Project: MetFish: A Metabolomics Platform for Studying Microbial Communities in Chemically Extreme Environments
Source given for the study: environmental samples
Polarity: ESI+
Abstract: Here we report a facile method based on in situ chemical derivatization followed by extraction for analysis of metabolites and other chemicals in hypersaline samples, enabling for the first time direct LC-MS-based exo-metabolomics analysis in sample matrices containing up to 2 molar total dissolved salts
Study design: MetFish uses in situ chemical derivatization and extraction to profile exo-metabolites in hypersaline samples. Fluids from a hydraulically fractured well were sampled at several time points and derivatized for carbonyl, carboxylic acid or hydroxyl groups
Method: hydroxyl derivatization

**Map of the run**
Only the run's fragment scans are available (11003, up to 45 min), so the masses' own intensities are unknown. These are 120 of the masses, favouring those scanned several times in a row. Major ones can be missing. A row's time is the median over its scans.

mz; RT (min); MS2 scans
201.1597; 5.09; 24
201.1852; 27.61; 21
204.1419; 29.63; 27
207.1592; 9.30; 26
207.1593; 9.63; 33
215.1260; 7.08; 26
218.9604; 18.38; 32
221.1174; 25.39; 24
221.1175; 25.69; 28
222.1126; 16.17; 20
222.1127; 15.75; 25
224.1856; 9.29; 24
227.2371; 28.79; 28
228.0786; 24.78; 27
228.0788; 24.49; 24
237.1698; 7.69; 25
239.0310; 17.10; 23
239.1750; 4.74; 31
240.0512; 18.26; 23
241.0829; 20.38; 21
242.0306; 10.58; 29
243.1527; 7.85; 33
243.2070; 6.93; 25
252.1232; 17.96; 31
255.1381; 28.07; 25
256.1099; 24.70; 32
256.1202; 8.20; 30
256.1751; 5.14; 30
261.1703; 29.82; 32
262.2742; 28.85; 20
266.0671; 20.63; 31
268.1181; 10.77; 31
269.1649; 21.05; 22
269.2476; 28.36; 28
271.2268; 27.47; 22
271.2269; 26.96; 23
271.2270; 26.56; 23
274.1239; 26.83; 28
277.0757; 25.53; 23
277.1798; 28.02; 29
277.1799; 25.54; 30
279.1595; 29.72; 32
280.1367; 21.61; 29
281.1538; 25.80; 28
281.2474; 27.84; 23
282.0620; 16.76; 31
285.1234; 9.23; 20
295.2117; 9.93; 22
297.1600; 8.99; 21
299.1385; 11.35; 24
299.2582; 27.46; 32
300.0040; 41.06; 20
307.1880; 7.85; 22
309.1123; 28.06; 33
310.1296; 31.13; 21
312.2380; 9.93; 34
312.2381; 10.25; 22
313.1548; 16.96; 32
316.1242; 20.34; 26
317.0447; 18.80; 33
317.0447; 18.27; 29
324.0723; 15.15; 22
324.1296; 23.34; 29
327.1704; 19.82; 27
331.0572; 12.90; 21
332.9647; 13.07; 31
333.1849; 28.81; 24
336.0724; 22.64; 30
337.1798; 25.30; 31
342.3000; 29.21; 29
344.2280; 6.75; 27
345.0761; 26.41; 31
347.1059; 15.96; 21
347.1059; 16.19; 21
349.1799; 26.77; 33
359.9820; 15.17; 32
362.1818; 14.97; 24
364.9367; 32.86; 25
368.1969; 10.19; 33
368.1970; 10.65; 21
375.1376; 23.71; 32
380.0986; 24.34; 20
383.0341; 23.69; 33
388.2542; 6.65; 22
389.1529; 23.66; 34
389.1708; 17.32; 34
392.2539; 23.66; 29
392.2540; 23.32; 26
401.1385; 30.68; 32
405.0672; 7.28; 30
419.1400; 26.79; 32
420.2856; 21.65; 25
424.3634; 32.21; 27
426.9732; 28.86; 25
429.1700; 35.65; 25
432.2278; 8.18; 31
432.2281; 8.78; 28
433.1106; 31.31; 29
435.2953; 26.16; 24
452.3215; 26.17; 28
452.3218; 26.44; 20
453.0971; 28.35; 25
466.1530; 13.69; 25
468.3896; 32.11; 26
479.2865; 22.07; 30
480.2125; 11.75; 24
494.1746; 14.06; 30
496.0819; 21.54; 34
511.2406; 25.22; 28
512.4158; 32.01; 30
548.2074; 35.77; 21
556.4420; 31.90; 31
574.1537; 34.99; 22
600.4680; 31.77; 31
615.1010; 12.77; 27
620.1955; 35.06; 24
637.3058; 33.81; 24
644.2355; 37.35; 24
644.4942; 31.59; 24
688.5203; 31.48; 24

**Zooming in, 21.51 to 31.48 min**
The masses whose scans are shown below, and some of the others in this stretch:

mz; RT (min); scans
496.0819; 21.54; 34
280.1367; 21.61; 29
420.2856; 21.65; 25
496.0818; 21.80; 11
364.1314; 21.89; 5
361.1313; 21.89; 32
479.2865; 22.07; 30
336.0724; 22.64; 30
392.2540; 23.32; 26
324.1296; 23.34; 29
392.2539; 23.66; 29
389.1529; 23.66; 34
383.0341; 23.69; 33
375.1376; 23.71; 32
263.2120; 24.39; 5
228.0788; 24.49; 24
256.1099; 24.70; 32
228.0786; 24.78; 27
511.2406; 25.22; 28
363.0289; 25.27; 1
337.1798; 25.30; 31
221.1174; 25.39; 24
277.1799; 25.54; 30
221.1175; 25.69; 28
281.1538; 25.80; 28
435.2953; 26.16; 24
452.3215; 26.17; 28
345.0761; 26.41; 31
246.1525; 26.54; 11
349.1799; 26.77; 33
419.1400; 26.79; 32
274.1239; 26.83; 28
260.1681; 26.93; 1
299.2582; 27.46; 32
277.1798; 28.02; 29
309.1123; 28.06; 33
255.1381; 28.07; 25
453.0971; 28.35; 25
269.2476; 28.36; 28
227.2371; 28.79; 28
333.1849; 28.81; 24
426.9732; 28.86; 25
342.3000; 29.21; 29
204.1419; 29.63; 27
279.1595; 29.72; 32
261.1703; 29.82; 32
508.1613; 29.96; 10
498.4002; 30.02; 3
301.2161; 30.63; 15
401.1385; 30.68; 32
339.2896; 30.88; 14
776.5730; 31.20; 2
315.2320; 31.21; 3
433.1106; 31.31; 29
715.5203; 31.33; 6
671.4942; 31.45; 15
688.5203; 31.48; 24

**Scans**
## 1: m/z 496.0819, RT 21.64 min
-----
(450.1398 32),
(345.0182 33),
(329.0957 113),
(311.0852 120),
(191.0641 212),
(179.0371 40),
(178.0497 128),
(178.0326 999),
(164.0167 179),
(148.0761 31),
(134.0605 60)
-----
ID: Precursor ion composition C21H12F2N7O6+; no structure assigned.
Fragment ions: 329.0957: C18H10FN6+ (C3H2FNO6 lost); 164.0167: C5H4F2NO3+

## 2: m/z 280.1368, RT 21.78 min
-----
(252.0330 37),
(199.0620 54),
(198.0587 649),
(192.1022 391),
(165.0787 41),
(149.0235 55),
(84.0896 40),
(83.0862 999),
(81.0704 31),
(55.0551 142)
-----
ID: Ion formula probably C15H22NO2S+.
Fragment ions: 198.0587: C9H12NO2S+ (C6H10 lost); 192.1022: C11H14NO2+ (C4H8S lost); 83.0862: C6H11+ (C9H11NO2S lost); 55.0551: C4H7+

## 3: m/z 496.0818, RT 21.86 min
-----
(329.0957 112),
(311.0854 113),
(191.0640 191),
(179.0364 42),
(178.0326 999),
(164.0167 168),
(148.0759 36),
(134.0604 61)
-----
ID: Precursor ion composition C18H13F3N7O7+; no structure assigned.
Fragment ions: 134.0604: C8H8NO+

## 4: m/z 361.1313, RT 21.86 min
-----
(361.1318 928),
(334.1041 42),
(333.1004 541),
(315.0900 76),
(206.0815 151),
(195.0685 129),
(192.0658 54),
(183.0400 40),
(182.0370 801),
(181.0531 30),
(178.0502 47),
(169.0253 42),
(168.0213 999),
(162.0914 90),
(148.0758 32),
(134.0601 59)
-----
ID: C19H22ClN2O3+; most likely C19H21ClN2O3 as [M+H]+. No structure assigned.
Possible structures for C19H21ClN2O3 [M+H]+ (probability): 0.16 CCOC(=O)c1ccc(N(C)C(=O)c2ccc(N(C)C)c(Cl)c2)cc1 (in silico); 0.84 none of these
Fragment ions: 361.1318: precursor; 206.0815: C11H12NO3+ (C8H10ClN lost); 195.0685: C10H12ClN2+ (C9H10O3 lost); 192.0658: C10H10NO3+ (C9H12ClN lost); 182.0370: C9H9ClNO+ (C10H13NO2 lost); 178.0502: C9H8NO3+ (C10H14ClN lost); 168.0213: C8H7ClNO+ (C11H15NO2 lost); 162.0914: C10H12NO+ (C9H10ClNO2 lost); 134.0601: C8H8NO+

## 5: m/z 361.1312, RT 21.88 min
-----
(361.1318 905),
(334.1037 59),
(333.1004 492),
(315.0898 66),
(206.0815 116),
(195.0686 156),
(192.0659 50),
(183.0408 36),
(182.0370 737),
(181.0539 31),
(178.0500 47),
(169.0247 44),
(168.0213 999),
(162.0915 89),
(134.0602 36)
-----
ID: C19H22ClN2O3+; most likely C19H21ClN2O3 as [M+H]+. No structure assigned. Likely class: Benzene and substituted derivatives.
Possible structures for C19H21ClN2O3 [M+H]+ (probability): 0.16 CCOC(=O)c1ccc(N(C)C(=O)c2ccc(N(C)C)c(Cl)c2)cc1 (in silico); 0.84 none of these
Fragment ions: 361.1318: precursor; 206.0815: C11H12NO3+ (C8H10ClN lost); 195.0686: C10H12ClN2+ (C9H10O3 lost); 192.0659: C10H10NO3+ (C9H12ClN lost); 182.0370: C9H9ClNO+ (C10H13NO2 lost); 178.0500: C9H8NO3+ (C10H14ClN lost); 168.0213: C8H7ClNO+ (C11H15NO2 lost); 162.0915: C10H12NO+ (C9H10ClNO2 lost)

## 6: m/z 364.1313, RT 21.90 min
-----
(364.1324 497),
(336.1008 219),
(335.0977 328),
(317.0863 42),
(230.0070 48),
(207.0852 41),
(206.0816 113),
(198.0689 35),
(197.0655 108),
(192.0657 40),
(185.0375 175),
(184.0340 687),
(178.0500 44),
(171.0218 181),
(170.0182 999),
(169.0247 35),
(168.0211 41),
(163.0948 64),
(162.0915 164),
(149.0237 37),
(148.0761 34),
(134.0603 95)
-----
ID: Neutral losses: C2H4 to 336.1008. Fragments with one fitting formula: 134.0603 C8H8NO+.

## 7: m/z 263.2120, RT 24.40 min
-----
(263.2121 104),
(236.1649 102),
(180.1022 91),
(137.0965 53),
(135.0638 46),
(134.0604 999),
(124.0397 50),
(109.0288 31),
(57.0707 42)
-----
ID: Ion formula probably C16H27N2O+.
Fragment ions: 263.2121: precursor; 137.0965: C9H13O+ (C7H14N2 lost); 134.0604: C8H8NO+ (C8H19N lost); 57.0707: C4H9+

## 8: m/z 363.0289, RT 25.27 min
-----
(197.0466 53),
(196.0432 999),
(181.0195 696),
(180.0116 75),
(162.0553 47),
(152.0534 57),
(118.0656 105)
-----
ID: C16H15N2O2S3+; most likely C16H14N2O2S3 as [M+H]+. No structure assigned. Likely class: Benzothiazoles.
Possible structures for C16H14N2O2S3 [M+H]+ (probability): 0.09 CN(C)c1cc(C(=O)O)ccc1SSc1nc2ccccc2s1 (in silico); 0.08 CN(C)c1ccc(C(=O)O)cc1SSc1nc2ccccc2s1 (in silico); 0.83 none of these
Fragment ions: 196.0432: C9H10NO2S+ (C7H5NS2 lost); 181.0195: C8H7NO2S+•; 180.0116: C8H6NO2S+ (C8H9NS2 lost); 162.0553: C9H8NO2+; 152.0534: C8H10NS+; 118.0656: C8H8N+

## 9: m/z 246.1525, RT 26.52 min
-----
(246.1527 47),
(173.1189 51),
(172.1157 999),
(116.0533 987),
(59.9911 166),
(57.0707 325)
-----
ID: C12H24NO2S+; most likely C12H23NO2S as [M+H]+. No structure assigned.
Possible structures for C12H23NO2S [M+H]+ (probability): 0.12 CCCCN(CCCC)C(=S)C(=O)OCC (in silico); 0.88 none of these
Fragment ions: 246.1527: precursor; 172.1157: C9H18NS+ (C3H6O2 lost); 116.0533: C5H10NS+ (C7H14O2 lost); 59.9911: CH2NS+ (C11H22O2 lost); 57.0707: C4H9+ (C8H15NO2S lost)

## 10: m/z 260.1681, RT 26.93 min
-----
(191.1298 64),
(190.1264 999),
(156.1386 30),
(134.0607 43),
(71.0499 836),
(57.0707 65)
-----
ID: Formula C13H25NO2S ([M+H]+), rings plus double bonds: 2. No structure assigned.
Fragment ions: 190.1264: C9H20NOS+ (C4H6O lost); 71.0499: C4H7O+ (C9H19NOS lost); 57.0707: C4H9+

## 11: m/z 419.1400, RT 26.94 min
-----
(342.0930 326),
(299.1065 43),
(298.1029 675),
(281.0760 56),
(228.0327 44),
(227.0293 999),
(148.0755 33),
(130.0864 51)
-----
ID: C16H21F6N2O4+; most likely C16H17F6NO4 as [M+NH4]+. No structure assigned.

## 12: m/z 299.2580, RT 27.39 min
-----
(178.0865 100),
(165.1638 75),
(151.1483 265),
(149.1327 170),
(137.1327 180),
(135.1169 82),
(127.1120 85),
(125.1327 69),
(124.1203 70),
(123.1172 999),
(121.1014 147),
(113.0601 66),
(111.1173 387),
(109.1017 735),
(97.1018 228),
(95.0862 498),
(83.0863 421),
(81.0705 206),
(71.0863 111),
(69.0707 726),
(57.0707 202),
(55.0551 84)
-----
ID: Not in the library, but it fragments like FA 16:1 offset by +44.0262 = +C2H4O. Formula C18H34O3, [M+H]+. The scaffold is a hypothesis.
Fragment ions: 165.1638: C12H21+ (C6H14O3 lost); 151.1483: C11H19+ (C7H16O3 lost); 149.1327: C11H17+; 137.1327: C10H17+ (C8H18O3 lost); 135.1169: C10H15+; 127.1120: C8H15O+ (C10H20O2 lost); 125.1327: C9H17+ (C9H18O3 lost); 123.1172: C9H15+ (C9H20O3 lost); 121.1014: C9H13+; 111.1173: C8H15+ (C10H20O3 lost); 109.1017: C8H13+ (C10H22O3 lost); 97.1018: C7H13+; 95.0862: C7H11+; 83.0863: C6H11+; 81.0705: C6H9+; 71.0863: C5H11+; 69.0707: C5H9+; 57.0707: C4H9+; 55.0551: C4H7+

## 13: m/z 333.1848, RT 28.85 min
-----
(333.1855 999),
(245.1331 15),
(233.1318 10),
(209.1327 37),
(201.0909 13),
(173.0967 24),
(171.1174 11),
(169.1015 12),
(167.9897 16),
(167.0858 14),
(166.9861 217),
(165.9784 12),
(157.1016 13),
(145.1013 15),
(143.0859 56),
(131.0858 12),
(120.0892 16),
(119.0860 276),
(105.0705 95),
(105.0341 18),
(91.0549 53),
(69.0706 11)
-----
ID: Ion formula C23H25O2+; adduct and structure open.
Fragment ions: 333.1855: precursor; 245.1331: C19H17+ (C4H8O2 lost); 209.1327: C16H17+ (C7H8O2 lost); 173.0967: C12H13O+ (C11H12O lost); 171.1174: C13H15+ (C10H10O2 lost); 169.1015: C13H13+ (C10H12O2 lost); 167.0858: C13H11+ (C10H14O2 lost); 157.1016: C12H13+ (C11H12O2 lost); 145.1013: C11H13+ (C12H12O2 lost); 143.0859: C11H11+ (C12H14O2 lost); 131.0858: C10H11+; 119.0860: C9H11+; 105.0705: C8H9+; 105.0341: C7H5O+; 91.0549: C7H7+; 69.0706: C5H9+

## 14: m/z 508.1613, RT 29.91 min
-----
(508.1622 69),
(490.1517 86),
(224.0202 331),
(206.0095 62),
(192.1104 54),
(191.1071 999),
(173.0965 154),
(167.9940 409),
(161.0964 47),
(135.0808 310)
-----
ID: C28H30NO4S2+; most likely C28H29NO4S2 as [M+H]+. No structure assigned. Likely class: Benzothiazoles.
Possible structures for C28H29NO4S2 [M+H]+ (probability): 0.21 CC(C)(c1ccc(OCC(O)CSc2nc3ccccc3s2)cc1)c1ccc(OCC2CO2)cc1 (in silico); 0.79 none of these
Fragment ions: 508.1622: precursor; 490.1517: C28H28NO3S2+ (H2O lost); 224.0202: C10H10NOS2+; 206.0095: C10H8NS2+; 191.1071: C12H15O2+; 173.0965: C12H13O+; 167.9940: C7H6NS2+; 161.0964: C11H13O+; 135.0808: C9H11O+

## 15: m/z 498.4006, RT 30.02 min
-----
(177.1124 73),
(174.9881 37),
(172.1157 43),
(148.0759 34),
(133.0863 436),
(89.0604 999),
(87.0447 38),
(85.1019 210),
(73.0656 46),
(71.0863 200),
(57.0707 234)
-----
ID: C25H56NO8+; most likely C25H52O8 as [M+NH4]+. No structure assigned. Likely class: Organooxygen compounds.
Fragment ions: 177.1124: C8H17O4+; 133.0863: C6H13O3+; 89.0604: C4H9O2+; 85.1019: C6H13+; 73.0656: C4H9O+; 71.0863: C5H11+; 57.0707: C4H9+

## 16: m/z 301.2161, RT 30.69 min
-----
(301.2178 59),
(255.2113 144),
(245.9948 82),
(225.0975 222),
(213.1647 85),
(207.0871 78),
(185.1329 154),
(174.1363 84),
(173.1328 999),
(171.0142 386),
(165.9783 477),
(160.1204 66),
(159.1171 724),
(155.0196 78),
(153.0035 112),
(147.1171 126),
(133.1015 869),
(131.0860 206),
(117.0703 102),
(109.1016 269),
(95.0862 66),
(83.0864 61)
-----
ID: Ion formula C20H29O2+; adduct and structure open.
Fragment ions: 301.2178: precursor; 255.2113: C19H27+ (CH2O2 lost); 213.1647: C16H21+ (C4H8O2 lost); 185.1329: C14H17+ (C6H12O2 lost); 173.1328: C13H17+ (C7H12O2 lost); 159.1171: C12H15+ (C8H14O2 lost); 147.1171: C11H15+ (C9H14O2 lost); 133.1015: C10H13+ (C10H16O2 lost); 131.0860: C10H11+ (C10H18O2 lost); 117.0703: C9H9+ (C11H20O2 lost); 109.1016: C8H13+ (C12H16O2 lost); 95.0862: C7H11+; 83.0864: C6H11+

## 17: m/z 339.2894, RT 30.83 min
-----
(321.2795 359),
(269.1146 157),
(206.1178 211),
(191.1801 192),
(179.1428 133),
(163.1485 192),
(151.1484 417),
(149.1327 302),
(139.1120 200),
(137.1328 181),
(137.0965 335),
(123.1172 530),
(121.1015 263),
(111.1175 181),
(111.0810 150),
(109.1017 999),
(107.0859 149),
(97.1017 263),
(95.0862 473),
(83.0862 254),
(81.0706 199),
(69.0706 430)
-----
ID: Level 3: related to FA 18:2, with +C3H6O (+58.0419 Da). So [M+H]+ of C21H38O3. The formula is firmer than the structure.
Fragment ions: 321.2795: C21H37O2+ (H2O lost); 163.1485: C12H19+ (C9H20O3 lost); 151.1484: C11H19+ (C10H20O3 lost); 149.1327: C11H17+ (C10H22O3 lost); 139.1120: C9H15O+; 137.1328: C10H17+; 137.0965: C9H13O+; 123.1172: C9H15+; 121.1015: C9H13+; 111.1175: C8H15+; 111.0810: C7H11O+; 109.1017: C8H13+; 107.0859: C8H11+; 97.1017: C7H13+; 95.0862: C7H11+; 83.0862: C6H11+; 81.0706: C6H9+; 69.0706: C5H9+

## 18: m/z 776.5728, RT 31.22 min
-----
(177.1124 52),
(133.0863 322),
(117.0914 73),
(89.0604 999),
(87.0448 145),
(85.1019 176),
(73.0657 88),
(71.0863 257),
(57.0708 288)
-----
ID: C38H82NO14+; most likely C38H78O14 as [M+NH4]+. No structure assigned. Likely class: Organooxygen compounds.
Fragment ions: 177.1124: C8H17O4+; 133.0863: C6H13O3+; 117.0914: C6H13O2+; 89.0604: C4H9O2+; 87.0448: C4H7O2+; 85.1019: C6H13+; 73.0657: C4H9O+; 71.0863: C5H11+; 57.0708: C4H9+

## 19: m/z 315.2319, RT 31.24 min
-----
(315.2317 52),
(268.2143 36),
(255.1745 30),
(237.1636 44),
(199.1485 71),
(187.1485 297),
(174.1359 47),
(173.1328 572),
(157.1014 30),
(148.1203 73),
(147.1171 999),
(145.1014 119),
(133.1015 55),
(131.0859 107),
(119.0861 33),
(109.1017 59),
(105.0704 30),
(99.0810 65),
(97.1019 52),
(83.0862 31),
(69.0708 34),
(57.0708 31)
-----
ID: C21H31O2+; most likely C21H30O2 as [M+H]+. No structure assigned.
Possible structures for C21H30O2 [M+H]+ (probability): 0.13 Cc1cc2c(cc1C(C)C)CCC1C(C)(C(=O)O)CCCC21C; 0.05 Cc1c(C(C)C)ccc2c1CCC1C(C)(C(=O)O)CCCC21C; 0.04 CC(C)c1cc2c(cc1CO)C1(C)CCCC(C)(C=O)C1CC2; 0.04 CCC1(C(=O)O)CCCC2(C)c3ccc(C(C)C)cc3CCC12; 0.74 none of these
Fragment ions: 315.2317: precursor; 199.1485: C15H19+ (C6H12O2 lost); 187.1485: C14H19+ (C7H12O2 lost); 173.1328: C13H17+ (C8H14O2 lost); 147.1171: C11H15+ (C10H16O2 lost); 145.1014: C11H13+ (C10H18O2 lost); 133.1015: C10H13+ (C11H18O2 lost); 131.0859: C10H11+ (C11H20O2 lost); 109.1017: C8H13+; 99.0810: C6H11O+; 97.1019: C7H13+

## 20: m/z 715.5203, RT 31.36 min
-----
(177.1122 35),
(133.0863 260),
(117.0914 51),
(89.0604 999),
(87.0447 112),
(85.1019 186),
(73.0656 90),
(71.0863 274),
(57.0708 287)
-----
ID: Ion formula C36H75O13+; adduct and structure open. Likely class: Organooxygen compounds.
Fragment ions: 133.0863: C6H13O3+; 117.0914: C6H13O2+; 89.0604: C4H9O2+; 87.0447: C4H7O2+; 85.1019: C6H13+; 73.0656: C4H9O+; 71.0863: C5H11+; 57.0708: C4H9+

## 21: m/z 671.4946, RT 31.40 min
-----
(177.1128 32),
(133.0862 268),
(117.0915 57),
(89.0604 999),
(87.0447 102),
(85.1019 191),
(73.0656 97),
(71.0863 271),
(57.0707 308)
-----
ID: Ion formula C34H71O12+; adduct and structure open. Likely class: Organooxygen compounds.
Fragment ions: 133.0862: C6H13O3+; 117.0915: C6H13O2+; 89.0604: C4H9O2+; 87.0447: C4H7O2+; 85.1019: C6H13+; 73.0656: C4H9O+; 71.0863: C5H11+; 57.0707: C4H9+

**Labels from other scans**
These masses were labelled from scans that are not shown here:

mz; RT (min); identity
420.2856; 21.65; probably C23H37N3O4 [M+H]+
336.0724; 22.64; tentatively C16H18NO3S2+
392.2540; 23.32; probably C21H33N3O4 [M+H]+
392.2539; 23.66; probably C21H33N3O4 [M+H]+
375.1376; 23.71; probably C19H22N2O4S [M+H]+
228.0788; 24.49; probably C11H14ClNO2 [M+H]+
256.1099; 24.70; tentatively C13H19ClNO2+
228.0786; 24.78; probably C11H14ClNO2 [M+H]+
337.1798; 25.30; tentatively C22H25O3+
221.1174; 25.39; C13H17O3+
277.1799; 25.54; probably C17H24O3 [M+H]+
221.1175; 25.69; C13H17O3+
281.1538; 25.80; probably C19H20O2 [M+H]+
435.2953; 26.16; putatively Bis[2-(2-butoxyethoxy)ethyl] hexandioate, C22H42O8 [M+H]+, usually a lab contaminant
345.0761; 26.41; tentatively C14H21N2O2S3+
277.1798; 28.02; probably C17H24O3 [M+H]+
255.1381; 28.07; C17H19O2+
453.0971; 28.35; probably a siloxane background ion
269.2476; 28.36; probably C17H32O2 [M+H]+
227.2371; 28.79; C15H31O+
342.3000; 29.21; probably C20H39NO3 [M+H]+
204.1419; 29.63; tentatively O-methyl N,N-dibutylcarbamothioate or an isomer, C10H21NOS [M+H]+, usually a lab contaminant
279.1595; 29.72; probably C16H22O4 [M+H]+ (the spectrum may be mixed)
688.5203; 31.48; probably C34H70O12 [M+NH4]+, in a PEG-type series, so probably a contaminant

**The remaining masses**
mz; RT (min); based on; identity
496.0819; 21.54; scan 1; C21H12F2N7O6+
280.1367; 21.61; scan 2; tentatively C15H22NO2S+
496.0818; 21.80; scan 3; C18H13F3N7O7+
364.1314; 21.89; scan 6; no label
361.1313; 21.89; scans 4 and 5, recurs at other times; probably C19H21ClN2O3 [M+H]+ (perhaps background, or a peak's tail)
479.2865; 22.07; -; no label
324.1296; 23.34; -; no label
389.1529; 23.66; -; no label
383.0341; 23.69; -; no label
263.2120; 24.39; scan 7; tentatively C16H27N2O+
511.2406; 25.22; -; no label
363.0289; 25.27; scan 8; probably C16H14N2O2S3 [M+H]+
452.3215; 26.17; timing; probably [M+NH4]+ of the molecule that gives 435.2953 (putatively Bis[2-(2-butoxyethoxy)ethyl] hexandioate), usually a lab contaminant
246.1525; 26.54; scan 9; probably C12H23NO2S [M+H]+
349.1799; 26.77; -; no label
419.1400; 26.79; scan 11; probably C16H17F6NO4 [M+NH4]+
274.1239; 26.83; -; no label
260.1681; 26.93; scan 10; probably C13H25NO2S [M+H]+
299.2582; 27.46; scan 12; probably C18H34O3 [M+H]+
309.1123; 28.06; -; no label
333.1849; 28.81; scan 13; C23H25O2+
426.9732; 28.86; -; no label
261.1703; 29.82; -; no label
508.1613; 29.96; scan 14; probably C28H29NO4S2 [M+H]+
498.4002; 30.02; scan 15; probably C25H52O8 [M+NH4]+
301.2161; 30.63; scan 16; C20H29O2+
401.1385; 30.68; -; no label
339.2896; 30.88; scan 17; probably C21H38O3 [M+H]+
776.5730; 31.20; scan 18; probably C38H78O14 [M+NH4]+, in a PEG-type series, so probably a contaminant
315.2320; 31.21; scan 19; probably C21H30O2 [M+H]+
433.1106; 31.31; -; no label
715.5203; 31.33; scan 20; C36H75O13+, in a PEG-type series, so probably a contaminant
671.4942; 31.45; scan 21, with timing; probably [M+H]+ of the molecule that gives 688.5203 (C34H70O12), in a PEG-type series, so probably a contaminant

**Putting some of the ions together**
- At 26.16 min, 2 masses probably come from one molecule, putatively Bis[2-(2-butoxyethoxy)ethyl] hexandioate (C22H42O8), usually a lab contaminant: 435.2953 [M+H]+ and 452.3215 [M+NH4]+.
- At 31.48 min, 2 masses probably come from one molecule, C34H70O12, in a PEG-type series, so probably a contaminant: 688.5203 [M+NH4]+ and 671.4942 [M+H]+.